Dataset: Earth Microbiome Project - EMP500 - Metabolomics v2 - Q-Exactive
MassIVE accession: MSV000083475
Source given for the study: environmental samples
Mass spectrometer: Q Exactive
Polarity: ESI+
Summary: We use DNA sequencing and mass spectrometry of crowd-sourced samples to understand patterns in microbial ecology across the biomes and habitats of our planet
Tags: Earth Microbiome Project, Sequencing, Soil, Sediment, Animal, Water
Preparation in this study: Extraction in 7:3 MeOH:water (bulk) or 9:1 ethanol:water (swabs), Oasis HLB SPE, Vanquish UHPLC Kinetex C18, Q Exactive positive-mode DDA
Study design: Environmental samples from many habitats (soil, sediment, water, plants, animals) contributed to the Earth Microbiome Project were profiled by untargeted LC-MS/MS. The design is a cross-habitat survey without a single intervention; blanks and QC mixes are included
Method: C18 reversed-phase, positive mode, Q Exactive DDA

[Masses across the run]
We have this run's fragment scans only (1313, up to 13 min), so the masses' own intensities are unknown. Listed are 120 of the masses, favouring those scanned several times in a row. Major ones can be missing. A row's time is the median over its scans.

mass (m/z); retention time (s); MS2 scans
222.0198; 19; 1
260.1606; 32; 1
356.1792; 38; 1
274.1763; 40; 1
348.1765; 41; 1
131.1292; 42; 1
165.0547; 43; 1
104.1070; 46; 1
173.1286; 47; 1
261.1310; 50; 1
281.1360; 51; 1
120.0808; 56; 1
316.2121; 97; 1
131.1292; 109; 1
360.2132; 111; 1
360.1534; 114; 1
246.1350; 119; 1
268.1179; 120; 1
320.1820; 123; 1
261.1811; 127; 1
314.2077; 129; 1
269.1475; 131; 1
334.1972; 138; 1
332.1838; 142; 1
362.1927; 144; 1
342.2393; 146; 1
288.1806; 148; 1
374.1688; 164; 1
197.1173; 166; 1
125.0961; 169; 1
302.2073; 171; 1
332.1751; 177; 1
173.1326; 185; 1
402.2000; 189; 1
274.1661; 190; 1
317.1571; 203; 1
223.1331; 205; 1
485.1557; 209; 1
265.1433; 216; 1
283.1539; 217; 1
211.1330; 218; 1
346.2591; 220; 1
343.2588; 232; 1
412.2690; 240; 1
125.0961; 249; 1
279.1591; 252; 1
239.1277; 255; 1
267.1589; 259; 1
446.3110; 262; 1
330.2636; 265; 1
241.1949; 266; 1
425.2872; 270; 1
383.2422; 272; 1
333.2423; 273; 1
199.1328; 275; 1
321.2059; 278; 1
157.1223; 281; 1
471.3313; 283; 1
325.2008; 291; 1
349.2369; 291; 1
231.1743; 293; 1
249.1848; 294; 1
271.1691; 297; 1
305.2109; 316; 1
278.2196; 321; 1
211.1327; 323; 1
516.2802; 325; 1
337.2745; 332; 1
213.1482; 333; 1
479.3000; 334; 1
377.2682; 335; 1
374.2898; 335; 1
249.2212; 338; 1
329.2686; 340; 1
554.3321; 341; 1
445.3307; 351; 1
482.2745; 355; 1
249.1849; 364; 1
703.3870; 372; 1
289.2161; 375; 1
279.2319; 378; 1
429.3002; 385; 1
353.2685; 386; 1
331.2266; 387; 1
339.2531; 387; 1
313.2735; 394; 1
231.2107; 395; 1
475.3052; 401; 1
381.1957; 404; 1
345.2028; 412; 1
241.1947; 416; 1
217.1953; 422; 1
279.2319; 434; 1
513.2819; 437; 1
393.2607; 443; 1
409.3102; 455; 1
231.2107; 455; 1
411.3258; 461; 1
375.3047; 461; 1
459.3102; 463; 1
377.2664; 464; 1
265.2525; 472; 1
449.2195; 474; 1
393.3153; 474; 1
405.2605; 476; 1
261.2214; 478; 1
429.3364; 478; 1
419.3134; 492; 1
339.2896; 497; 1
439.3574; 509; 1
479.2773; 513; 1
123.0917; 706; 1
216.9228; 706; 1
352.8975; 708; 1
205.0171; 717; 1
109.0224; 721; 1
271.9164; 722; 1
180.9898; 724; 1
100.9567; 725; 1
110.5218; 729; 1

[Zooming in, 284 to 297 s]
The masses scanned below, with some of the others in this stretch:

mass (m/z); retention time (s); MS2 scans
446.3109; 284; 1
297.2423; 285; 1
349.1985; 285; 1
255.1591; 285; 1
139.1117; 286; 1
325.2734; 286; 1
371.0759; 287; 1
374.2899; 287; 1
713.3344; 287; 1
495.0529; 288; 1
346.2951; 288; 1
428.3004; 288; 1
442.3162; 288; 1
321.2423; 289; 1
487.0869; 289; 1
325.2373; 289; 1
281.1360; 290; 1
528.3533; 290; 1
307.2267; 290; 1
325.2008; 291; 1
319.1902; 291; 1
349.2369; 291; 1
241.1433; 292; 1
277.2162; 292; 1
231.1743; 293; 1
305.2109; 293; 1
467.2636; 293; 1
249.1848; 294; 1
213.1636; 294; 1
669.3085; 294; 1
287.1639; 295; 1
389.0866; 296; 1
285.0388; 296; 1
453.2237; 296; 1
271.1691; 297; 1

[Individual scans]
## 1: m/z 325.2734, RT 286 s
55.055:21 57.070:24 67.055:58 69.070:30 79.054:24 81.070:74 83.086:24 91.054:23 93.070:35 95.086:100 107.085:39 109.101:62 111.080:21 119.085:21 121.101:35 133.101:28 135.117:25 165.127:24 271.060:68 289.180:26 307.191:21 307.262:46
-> Ion formula C20H37O3+; adduct and structure open.
Assigned peaks: 55.055 C4H7+ | 57.070 C4H9+ | 67.055 C5H7+ | 69.070 C5H9+ | 79.054 C6H7+ | 81.070 C6H9+ | 83.086 C6H11+ | 91.054 C7H7+ | 93.070 C7H9+ | 95.086 C7H11+ | 107.085 C8H11+ | 109.101 C8H13+ | 111.080 C7H11O+ | 119.085 C9H11+ | 165.127 C11H17O+ loss of C9H20O2

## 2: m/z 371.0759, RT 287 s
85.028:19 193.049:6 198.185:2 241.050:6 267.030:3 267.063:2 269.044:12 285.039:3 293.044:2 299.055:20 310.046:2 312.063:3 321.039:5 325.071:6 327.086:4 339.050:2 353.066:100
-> Ion formula C19H15O8+; adduct and structure open.
Assigned peaks: 85.028 C4H5O2+ | 193.049 C10H9O4+ loss of C9H6O4 | 241.050 C14H9O4+ loss of C5H6O4 | 269.044 C15H9O5+ loss of C4H6O3 | 299.055 C16H11O6+ loss of C3H4O2 | 325.071 C18H13O6+ loss of CH2O2 | 353.066 C19H13O7+ loss of H2O

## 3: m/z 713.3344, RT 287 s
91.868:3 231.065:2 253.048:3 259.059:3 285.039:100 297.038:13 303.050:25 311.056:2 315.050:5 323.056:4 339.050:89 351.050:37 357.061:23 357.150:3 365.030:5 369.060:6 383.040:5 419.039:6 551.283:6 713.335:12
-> Best ion formula, uncertain: C33H54NaO15+. This scan alone may not settle the call.
Assigned peaks: 285.039 C15H9O6+ | 297.038 C16H9O6+ | 303.050 C15H11O7+ | 315.050 C16H11O7+ | 323.056 C18H11O6+ | 339.050 C18H11O7+ | 351.050 C19H11O7+ | 357.061 C18H13O8+ | 369.060 C19H13O8+ | 551.283 C27H44NaO10+ loss of C6H10O5 | 713.335 C33H54NaO15+ precursor

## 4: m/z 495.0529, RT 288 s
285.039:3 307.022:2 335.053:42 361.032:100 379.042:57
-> C22H16O12, seen as [M+Na]+; assigned to Fumarprotocetraric Acid, Cc1cc(O)c(C=O)c2c1C(=O)Oc1c(COC(=O)C=CC(=O)O)c(O)c(C(=O)O)c(C)c1O2.
Assigned peaks: 335.053 C17H12NaO6+ loss of C5H4O6 | 361.032 C18H10NaO7+ loss of C4H6O5 | 379.042 C18H12NaO8+ loss of C4H4O4
Possible structures for C22H16O12 [M+Na]+ (probability): Fumarprotocetraric Acid, Cc1cc(O)c(C=O)c2c1C(=O)Oc1c(COC(=O)C=CC(=O)O)c(O)c(C(=O)O)c(C)c1O2 93% | Cc1cc(O)c(C=O)c2c1C(=O)Oc1c(CC(=O)OC=CC(=O)O)c(O)c(C(=O)O)c(C)c1O2 5% | none of these 2%

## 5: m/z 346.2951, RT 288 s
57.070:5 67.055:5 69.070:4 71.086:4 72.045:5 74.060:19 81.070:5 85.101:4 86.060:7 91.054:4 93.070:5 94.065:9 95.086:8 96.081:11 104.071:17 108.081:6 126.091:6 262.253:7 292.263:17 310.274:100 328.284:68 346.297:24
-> Ion C19H40NO4+, likely [M+H]+ of C19H39NO4; structure open.
Assigned peaks: 57.070 C4H9+ | 67.055 C5H7+ | 71.086 C5H11+ | 72.045 C3H6NO+ | 74.060 C3H8NO+ | 81.070 C6H9+ | 85.101 C6H13+ | 86.060 C4H8NO+ | 91.054 C7H7+ | 93.070 C7H9+ | 94.065 C6H8N+ | 95.086 C7H11+ | 96.081 C6H10N+ | 104.071 C4H10NO2+ | 108.081 C7H10N+ | 126.091 C7H12NO+ | 262.253 C18H32N+ | 292.263 C19H34NO+ loss of 3 H2O | 310.274 C19H36NO2+ loss of 2 H2O | 328.284 C19H38NO3+ loss of H2O | 346.297 C19H40NO4+ precursor

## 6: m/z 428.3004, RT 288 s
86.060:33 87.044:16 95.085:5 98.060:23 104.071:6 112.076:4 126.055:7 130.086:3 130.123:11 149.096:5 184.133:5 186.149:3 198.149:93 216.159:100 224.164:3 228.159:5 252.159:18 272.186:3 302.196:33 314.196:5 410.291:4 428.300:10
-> Best ion formula, uncertain: C23H42NO6+.
Assigned peaks: 86.060 C4H8NO+ | 87.044 C4H7O2+ | 95.085 C7H11+ | 98.060 C5H8NO+ | 104.071 C4H10NO2+ | 112.076 C6H10NO+ | 126.055 C6H8NO2+ | 130.123 C7H16NO+ | 149.096 C10H13O+ | 184.133 C10H18NO2+ | 198.149 C11H20NO2+ | 216.159 C11H22NO3+ | 228.159 C12H22NO3+ | 252.159 C14H22NO3+ loss of C9H20O3 | 302.196 C15H28NO5+ loss of C8H14O | 314.196 C16H28NO5+ loss of C7H14O | 410.291 C23H40NO5+ loss of H2O | 428.300 C23H42NO6+ precursor

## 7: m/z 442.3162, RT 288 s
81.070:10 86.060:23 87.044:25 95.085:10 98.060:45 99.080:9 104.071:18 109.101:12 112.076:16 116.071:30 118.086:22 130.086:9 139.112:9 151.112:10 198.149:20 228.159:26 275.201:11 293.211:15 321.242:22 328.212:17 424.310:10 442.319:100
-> Best ion formula, uncertain: C24H44NO6+.
Assigned peaks: 81.070 C6H9+ | 86.060 C4H8NO+ | 87.044 C4H7O2+ | 95.085 C7H11+ | 98.060 C5H8NO+ | 99.080 C6H11O+ | 104.071 C4H10NO2+ | 109.101 C8H13+ | 112.076 C6H10NO+ | 116.071 C5H10NO2+ | 118.086 C5H12NO2+ | 130.086 C6H12NO2+ | 139.112 C9H15O+ | 151.112 C10H15O+ | 198.149 C11H20NO2+ | 228.159 C12H22NO3+ | 293.211 C18H29O3+ loss of C6H15NO3 | 321.242 C20H33O3+ loss of C4H11NO3 | 328.212 C17H30NO5+ loss of C7H14O | 442.319 C24H44NO6+ precursor

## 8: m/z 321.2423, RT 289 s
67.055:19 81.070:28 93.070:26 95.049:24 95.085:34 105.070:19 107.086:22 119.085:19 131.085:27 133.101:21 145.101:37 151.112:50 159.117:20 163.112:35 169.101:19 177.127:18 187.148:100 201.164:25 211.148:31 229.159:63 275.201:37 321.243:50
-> Ion formula C20H33O3+; adduct and structure open.
Assigned peaks: 67.055 C5H7+ | 81.070 C6H9+ | 93.070 C7H9+ | 95.049 C6H7O+ | 95.085 C7H11+ | 105.070 C8H9+ | 107.086 C8H11+ | 119.085 C9H11+ | 131.085 C10H11+ loss of C10H22O3 | 145.101 C11H13+ loss of C9H20O3 | 151.112 C10H15O+ loss of C10H18O2 | 159.117 C12H15+ loss of C8H18O3 | 163.112 C11H15O+ loss of C9H18O2 | 169.101 C13H13+ | 177.127 C12H17O+ loss of C8H16O2 | 187.148 C14H19+ loss of C6H14O3 | 201.164 C15H21+ loss of C5H12O3 | 275.201 C18H27O2+ loss of C2H6O | 321.243 C20H33O3+ precursor

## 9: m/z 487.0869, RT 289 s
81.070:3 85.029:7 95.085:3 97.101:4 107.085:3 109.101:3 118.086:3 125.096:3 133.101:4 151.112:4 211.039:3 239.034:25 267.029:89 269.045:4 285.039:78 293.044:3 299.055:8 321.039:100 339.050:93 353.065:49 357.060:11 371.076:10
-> Ion formula C23H19O12+; adduct and structure open.
Assigned peaks: 85.029 C4H5O2+ | 269.045 C15H9O5+ | 285.039 C15H9O6+ | 299.055 C16H11O6+ loss of C7H8O6 | 339.050 C18H11O7+ loss of C5H8O5 | 353.065 C19H13O7+ loss of C4H6O5 | 357.060 C18H13O8+ loss of C5H6O4 | 371.076 C19H15O8+ loss of C4H4O4

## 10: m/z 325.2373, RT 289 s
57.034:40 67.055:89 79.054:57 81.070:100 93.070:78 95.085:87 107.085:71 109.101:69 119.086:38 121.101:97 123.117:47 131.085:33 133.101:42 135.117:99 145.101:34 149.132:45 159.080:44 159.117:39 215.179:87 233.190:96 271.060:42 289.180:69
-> Likely the lipid MG 16:3 (C19H32O4, [M+H]+).
Assigned peaks: 57.034 C3H5O+ | 67.055 C5H7+ | 79.054 C6H7+ | 81.070 C6H9+ | 93.070 C7H9+ | 95.085 C7H11+ | 107.085 C8H11+ | 109.101 C8H13+ | 119.086 C9H11+ | 123.117 C9H15+ | 131.085 C10H11+ | 145.101 C11H13+ | 149.132 C11H17+ loss of C8H16O4 | 159.080 C11H11O+ | 159.117 C12H15+ | 215.179 C16H23+ | 233.190 C16H25O+ loss of C3H8O3

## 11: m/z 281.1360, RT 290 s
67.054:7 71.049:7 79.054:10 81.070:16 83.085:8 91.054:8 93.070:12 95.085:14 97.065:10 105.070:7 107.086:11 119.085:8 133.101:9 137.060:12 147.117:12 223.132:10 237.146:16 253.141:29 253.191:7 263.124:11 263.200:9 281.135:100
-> Ion formula C13H22NaO5+; adduct and structure open. Another ion of the same compound would help confirm this.
Assigned peaks: 67.054 C5H7+ | 71.049 C4H7O+ | 79.054 C6H7+ | 81.070 C6H9+ | 83.085 C6H11+ loss of C7H11NaO5 | 91.054 C7H7+ | 93.070 C7H9+ loss of C6H13NaO5 | 95.085 C7H11+ loss of C6H11NaO5 | 97.065 C6H9O+ loss of C7H13NaO4 | 105.070 C8H9+ | 107.086 C8H11+ loss of C5H11NaO5 | 119.085 C9H11+ | 137.060 C8H9O2+ | 237.146 C12H22NaO3+ loss of CO2 | 253.141 C12H22NaO4+ loss of CO | 281.135 C13H22NaO5+ precursor

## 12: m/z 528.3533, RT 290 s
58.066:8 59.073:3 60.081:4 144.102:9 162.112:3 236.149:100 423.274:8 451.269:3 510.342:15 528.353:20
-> A weak lead: LDGTS 18:3;O2, C28H49NO8, [M+H]+.
Assigned peaks: 58.066 C3H8N+ | 144.102 C7H14NO2+ | 236.149 C10H22NO5+ | 423.274 C24H39O6+ loss of C4H11NO2 | 510.342 C28H48NO7+ loss of H2O | 528.353 C28H50NO8+ precursor

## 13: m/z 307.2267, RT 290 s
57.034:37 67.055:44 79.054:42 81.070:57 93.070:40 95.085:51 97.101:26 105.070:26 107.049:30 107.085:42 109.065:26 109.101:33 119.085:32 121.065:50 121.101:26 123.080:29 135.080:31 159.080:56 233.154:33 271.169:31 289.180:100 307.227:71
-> Ion formula C19H31O3+; adduct and structure open.
Assigned peaks: 57.034 C3H5O+ | 67.055 C5H7+ | 79.054 C6H7+ | 81.070 C6H9+ | 93.070 C7H9+ | 95.085 C7H11+ | 97.101 C7H13+ | 105.070 C8H9+ | 107.049 C7H7O+ | 107.085 C8H11+ | 109.065 C7H9O+ loss of C12H22O2 | 109.101 C8H13+ loss of C11H18O3 | 119.085 C9H11+ loss of C10H20O3 | 121.065 C8H9O+ loss of C11H22O2 | 123.080 C8H11O+ loss of C11H20O2 | 135.080 C9H11O+ loss of C10H20O2 | 159.080 C11H11O+ | 233.154 C15H21O2+ loss of C4H10O | 307.227 C19H31O3+ precursor

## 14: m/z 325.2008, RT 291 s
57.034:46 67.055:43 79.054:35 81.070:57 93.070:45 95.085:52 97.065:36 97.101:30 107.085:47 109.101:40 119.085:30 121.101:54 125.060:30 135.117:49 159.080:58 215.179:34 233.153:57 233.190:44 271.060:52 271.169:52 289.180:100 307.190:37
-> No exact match. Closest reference: FA 18:2;O3 ([M+H-H2O]+ 311.2217), shifted by +13.9793 (+O -H2). That gives C18H29O5+. The link is tentative.
Assigned peaks: 67.055 C5H7+ | 79.054 C6H7+ | 81.070 C6H9+ | 93.070 C7H9+ | 95.085 C7H11+ | 97.065 C6H9O+ | 97.101 C7H13+ | 107.085 C8H11+ | 109.101 C8H13+ | 119.085 C9H11+ | 125.060 C7H9O2+ | 159.080 C11H11O+ | 271.169 C18H23O2+ loss of 3 H2O | 289.180 C18H25O3+ loss of 2 H2O | 307.190 C18H27O4+ loss of H2O

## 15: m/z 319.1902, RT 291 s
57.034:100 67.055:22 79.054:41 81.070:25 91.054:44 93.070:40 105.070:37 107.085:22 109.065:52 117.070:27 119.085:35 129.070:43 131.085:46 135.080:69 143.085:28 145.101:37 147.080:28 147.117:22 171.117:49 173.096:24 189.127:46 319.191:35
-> Ion formula C19H27O4+; adduct and structure open.
Assigned peaks: 57.034 C3H5O+ | 67.055 C5H7+ | 79.054 C6H7+ | 81.070 C6H9+ | 91.054 C7H7+ | 93.070 C7H9+ | 105.070 C8H9+ | 107.085 C8H11+ | 109.065 C7H9O+ | 117.070 C9H9+ | 119.085 C9H11+ | 129.070 C10H9+ loss of C9H18O4 | 131.085 C10H11+ loss of C9H16O4 | 135.080 C9H11O+ loss of C10H16O3 | 143.085 C11H11+ loss of C8H16O4 | 145.101 C11H13+ loss of C8H14O4 | 147.080 C10H11O+ loss of C9H16O3 | 171.117 C13H15+ loss of C6H12O4 | 173.096 C12H13O+ loss of C7H14O3 | 189.127 C13H17O+ loss of C6H10O3 | 319.191 C19H27O4+ precursor

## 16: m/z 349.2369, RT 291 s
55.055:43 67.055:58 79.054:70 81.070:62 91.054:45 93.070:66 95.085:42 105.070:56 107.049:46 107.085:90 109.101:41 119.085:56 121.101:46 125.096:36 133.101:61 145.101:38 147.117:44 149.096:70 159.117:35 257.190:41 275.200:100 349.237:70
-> A weak lead: MG 18:4;O, C21H34O5, [M+H-H2O]+.
Assigned peaks: 55.055 C4H7+ | 67.055 C5H7+ | 79.054 C6H7+ | 81.070 C6H9+ | 91.054 C7H7+ | 93.070 C7H9+ | 95.085 C7H11+ | 105.070 C8H9+ | 107.049 C7H7O+ | 107.085 C8H11+ | 109.101 C8H13+ | 119.085 C9H11+ | 125.096 C8H13O+ | 145.101 C11H13+ | 149.096 C10H13O+ | 159.117 C12H15+ loss of C9H18O4 | 257.190 C18H25O+ loss of C3H8O3 | 275.200 C18H27O2+ loss of C3H6O2 | 349.237 C21H33O4+ precursor

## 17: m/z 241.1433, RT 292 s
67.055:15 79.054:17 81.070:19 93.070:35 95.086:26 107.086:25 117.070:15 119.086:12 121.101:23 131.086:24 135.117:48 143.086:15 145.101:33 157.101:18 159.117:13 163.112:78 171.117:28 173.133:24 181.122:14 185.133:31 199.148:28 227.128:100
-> Ion formula C13H21O4+; adduct and structure open.
Assigned peaks: 67.055 C5H7+ loss of C8H14O4 | 79.054 C6H7+ loss of C7H14O4 | 81.070 C6H9+ loss of C7H12O4 | 93.070 C7H9+ loss of C6H12O4 | 95.086 C7H11+ loss of C6H10O4 | 107.086 C8H11+ loss of C5H10O4 | 117.070 C9H9+ | 119.086 C9H11+ loss of C4H10O4 | 131.086 C10H11+ | 143.086 C11H11+ | 145.101 C11H13+ | 157.101 C12H13+ | 159.117 C12H15+ | 163.112 C11H15O+ loss of C2H6O3 | 181.122 C11H17O2+ loss of C2H4O2 | 227.128 C12H19O4+ loss of CH2

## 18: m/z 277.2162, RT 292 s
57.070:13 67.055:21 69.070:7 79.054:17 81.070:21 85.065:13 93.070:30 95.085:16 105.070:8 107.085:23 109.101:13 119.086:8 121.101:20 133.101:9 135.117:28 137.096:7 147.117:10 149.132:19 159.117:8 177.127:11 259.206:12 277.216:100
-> Ion formula C18H29O2+; adduct and structure open. Possibly formed in the source.
Assigned peaks: 57.070 C4H9+ | 67.055 C5H7+ | 69.070 C5H9+ | 79.054 C6H7+ loss of C12H22O2 | 81.070 C6H9+ loss of C12H20O2 | 85.065 C5H9O+ loss of C13H20O | 93.070 C7H9+ loss of C11H20O2 | 95.085 C7H11+ loss of C11H18O2 | 105.070 C8H9+ loss of C10H20O2 | 107.085 C8H11+ loss of C10H18O2 | 109.101 C8H13+ loss of C10H16O2 | 119.086 C9H11+ loss of C9H18O2 | 137.096 C9H13O+ loss of C9H16O | 149.132 C11H17+ loss of C7H12O2 | 159.117 C12H15+ loss of C6H14O2 | 177.127 C12H17O+ loss of C6H12O | 259.206 C18H27O+ loss of H2O | 277.216 C18H29O2+ precursor

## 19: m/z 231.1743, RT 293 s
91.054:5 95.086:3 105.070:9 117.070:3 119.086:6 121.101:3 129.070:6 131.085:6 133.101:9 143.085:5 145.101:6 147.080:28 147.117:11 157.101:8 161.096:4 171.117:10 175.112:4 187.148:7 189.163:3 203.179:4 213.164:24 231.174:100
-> Ion formula C16H23O+; adduct and structure open.
Assigned peaks: 91.054 C7H7+ loss of C9H16O | 95.086 C7H11+ loss of C9H12O | 105.070 C8H9+ loss of C8H14O | 117.070 C9H9+ loss of C7H14O | 119.086 C9H11+ loss of C7H12O | 129.070 C10H9+ loss of C6H14O | 131.085 C10H11+ loss of C6H12O | 143.085 C11H11+ loss of C5H12O | 145.101 C11H13+ loss of C5H10O | 147.080 C10H11O+ loss of C6H12 | 157.101 C12H13+ loss of C4H10O | 161.096 C11H13O+ loss of C5H10 | 171.117 C13H15+ loss of C3H8O | 175.112 C12H15O+ loss of C4H8 | 187.148 C14H19+ loss of C2H4O | 189.163 C14H21+ loss of C2H2O | 203.179 C15H23+ loss of CO | 213.164 C16H21+ loss of H2O | 231.174 C16H23O+ precursor

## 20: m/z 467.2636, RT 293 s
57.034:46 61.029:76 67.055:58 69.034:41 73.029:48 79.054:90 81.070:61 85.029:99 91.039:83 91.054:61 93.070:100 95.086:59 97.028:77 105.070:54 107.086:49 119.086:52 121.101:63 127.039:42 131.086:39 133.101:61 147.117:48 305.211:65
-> Likely the lipid MGMG 16:4 (C25H40O9, [M+H-H2O]+).
Assigned peaks: 57.034 C3H5O+ | 61.029 C2H5O2+ | 67.055 C5H7+ | 69.034 C4H5O+ | 73.029 C3H5O2+ | 79.054 C6H7+ | 81.070 C6H9+ | 85.029 C4H5O2+ | 91.039 C3H7O3+ | 91.054 C7H7+ | 93.070 C7H9+ | 95.086 C7H11+ | 97.028 C5H5O2+ | 105.070 C8H9+ | 107.086 C8H11+ | 119.086 C9H11+ | 127.039 C6H7O3+ | 131.086 C10H11+ | 305.211 C19H29O3+ loss of C6H10O5

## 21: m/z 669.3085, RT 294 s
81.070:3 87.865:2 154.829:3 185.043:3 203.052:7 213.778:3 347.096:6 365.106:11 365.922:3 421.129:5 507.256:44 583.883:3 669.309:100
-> Best ion formula, uncertain: C31H50NaO14+.
Assigned peaks: 81.070 C6H9+ | 185.043 C6H10NaO5+ | 203.052 C6H12NaO6+ | 347.096 C14H19O10+ | 365.106 C12H22NaO11+ | 507.256 C25H40NaO9+ loss of C6H10O5 | 669.309 C31H50NaO14+ precursor

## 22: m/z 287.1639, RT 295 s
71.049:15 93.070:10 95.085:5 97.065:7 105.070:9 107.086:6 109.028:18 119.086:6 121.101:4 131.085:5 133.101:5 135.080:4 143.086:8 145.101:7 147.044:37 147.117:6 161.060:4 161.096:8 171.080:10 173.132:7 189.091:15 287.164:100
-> Ion formula C18H23O3+; adduct and structure open.
Assigned peaks: 71.049 C4H7O+ | 93.070 C7H9+ loss of C11H14O3 | 95.085 C7H11+ loss of C11H12O3 | 97.065 C6H9O+ loss of C12H14O2 | 105.070 C8H9+ loss of C10H14O3 | 107.086 C8H11+ loss of C10H12O3 | 109.028 C6H5O2+ loss of C12H18O | 119.086 C9H11+ loss of C9H12O3 | 131.085 C10H11+ loss of C8H12O3 | 135.080 C9H11O+ loss of C9H12O2 | 143.086 C11H11+ loss of C7H12O3 | 145.101 C11H13+ loss of C7H10O3 | 147.044 C9H7O2+ loss of C9H16O | 161.060 C10H9O2+ loss of C8H14O | 161.096 C11H13O+ loss of C7H10O2 | 171.080 C12H11O+ loss of C6H12O2 | 173.132 C13H17+ loss of C5H6O3 | 189.091 C12H13O2+ loss of C6H10O | 287.164 C18H23O3+ precursor

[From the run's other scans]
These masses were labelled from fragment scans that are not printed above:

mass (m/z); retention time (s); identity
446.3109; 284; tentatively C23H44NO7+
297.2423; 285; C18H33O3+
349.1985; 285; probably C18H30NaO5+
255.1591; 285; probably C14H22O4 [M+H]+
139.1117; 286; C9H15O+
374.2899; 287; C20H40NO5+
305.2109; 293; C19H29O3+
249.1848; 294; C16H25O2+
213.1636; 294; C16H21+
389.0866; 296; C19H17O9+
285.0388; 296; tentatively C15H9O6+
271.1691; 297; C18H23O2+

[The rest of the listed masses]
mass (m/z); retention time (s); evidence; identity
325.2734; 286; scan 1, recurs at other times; C20H37O3+ (perhaps background, or a peak's tail)
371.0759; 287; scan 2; C19H15O8+
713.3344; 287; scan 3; tentatively C33H54NaO15+
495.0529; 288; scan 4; Fumarprotocetraric Acid, C22H16O12 [M+Na]+
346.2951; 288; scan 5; probably C19H39NO4 [M+H]+
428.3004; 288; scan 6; tentatively C23H42NO6+
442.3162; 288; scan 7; tentatively C24H44NO6+
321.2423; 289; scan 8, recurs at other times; C20H33O3+ (perhaps background, or a peak's tail)
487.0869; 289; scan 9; C23H19O12+
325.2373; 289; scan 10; likely MG 16:3, C19H32O4 [M+H]+
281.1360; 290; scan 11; probably C13H22NaO5+
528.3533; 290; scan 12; tentatively LDGTS 18:3;O2, C28H49NO8 [M+H]+
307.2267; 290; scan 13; C19H31O3+
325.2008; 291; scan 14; C18H29O5+
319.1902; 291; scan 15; C19H27O4+
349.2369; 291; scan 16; tentatively MG 18:4;O, C21H34O5 [M+H-H2O]+
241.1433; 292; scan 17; C13H21O4+
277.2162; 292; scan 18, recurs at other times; C18H29O2+ (perhaps background, or a peak's tail)
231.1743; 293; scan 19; C16H23O+
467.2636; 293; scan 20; likely MGMG 16:4, C25H40O9 [M+H-H2O]+
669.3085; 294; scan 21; tentatively C31H50NaO14+
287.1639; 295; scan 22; C18H23O3+
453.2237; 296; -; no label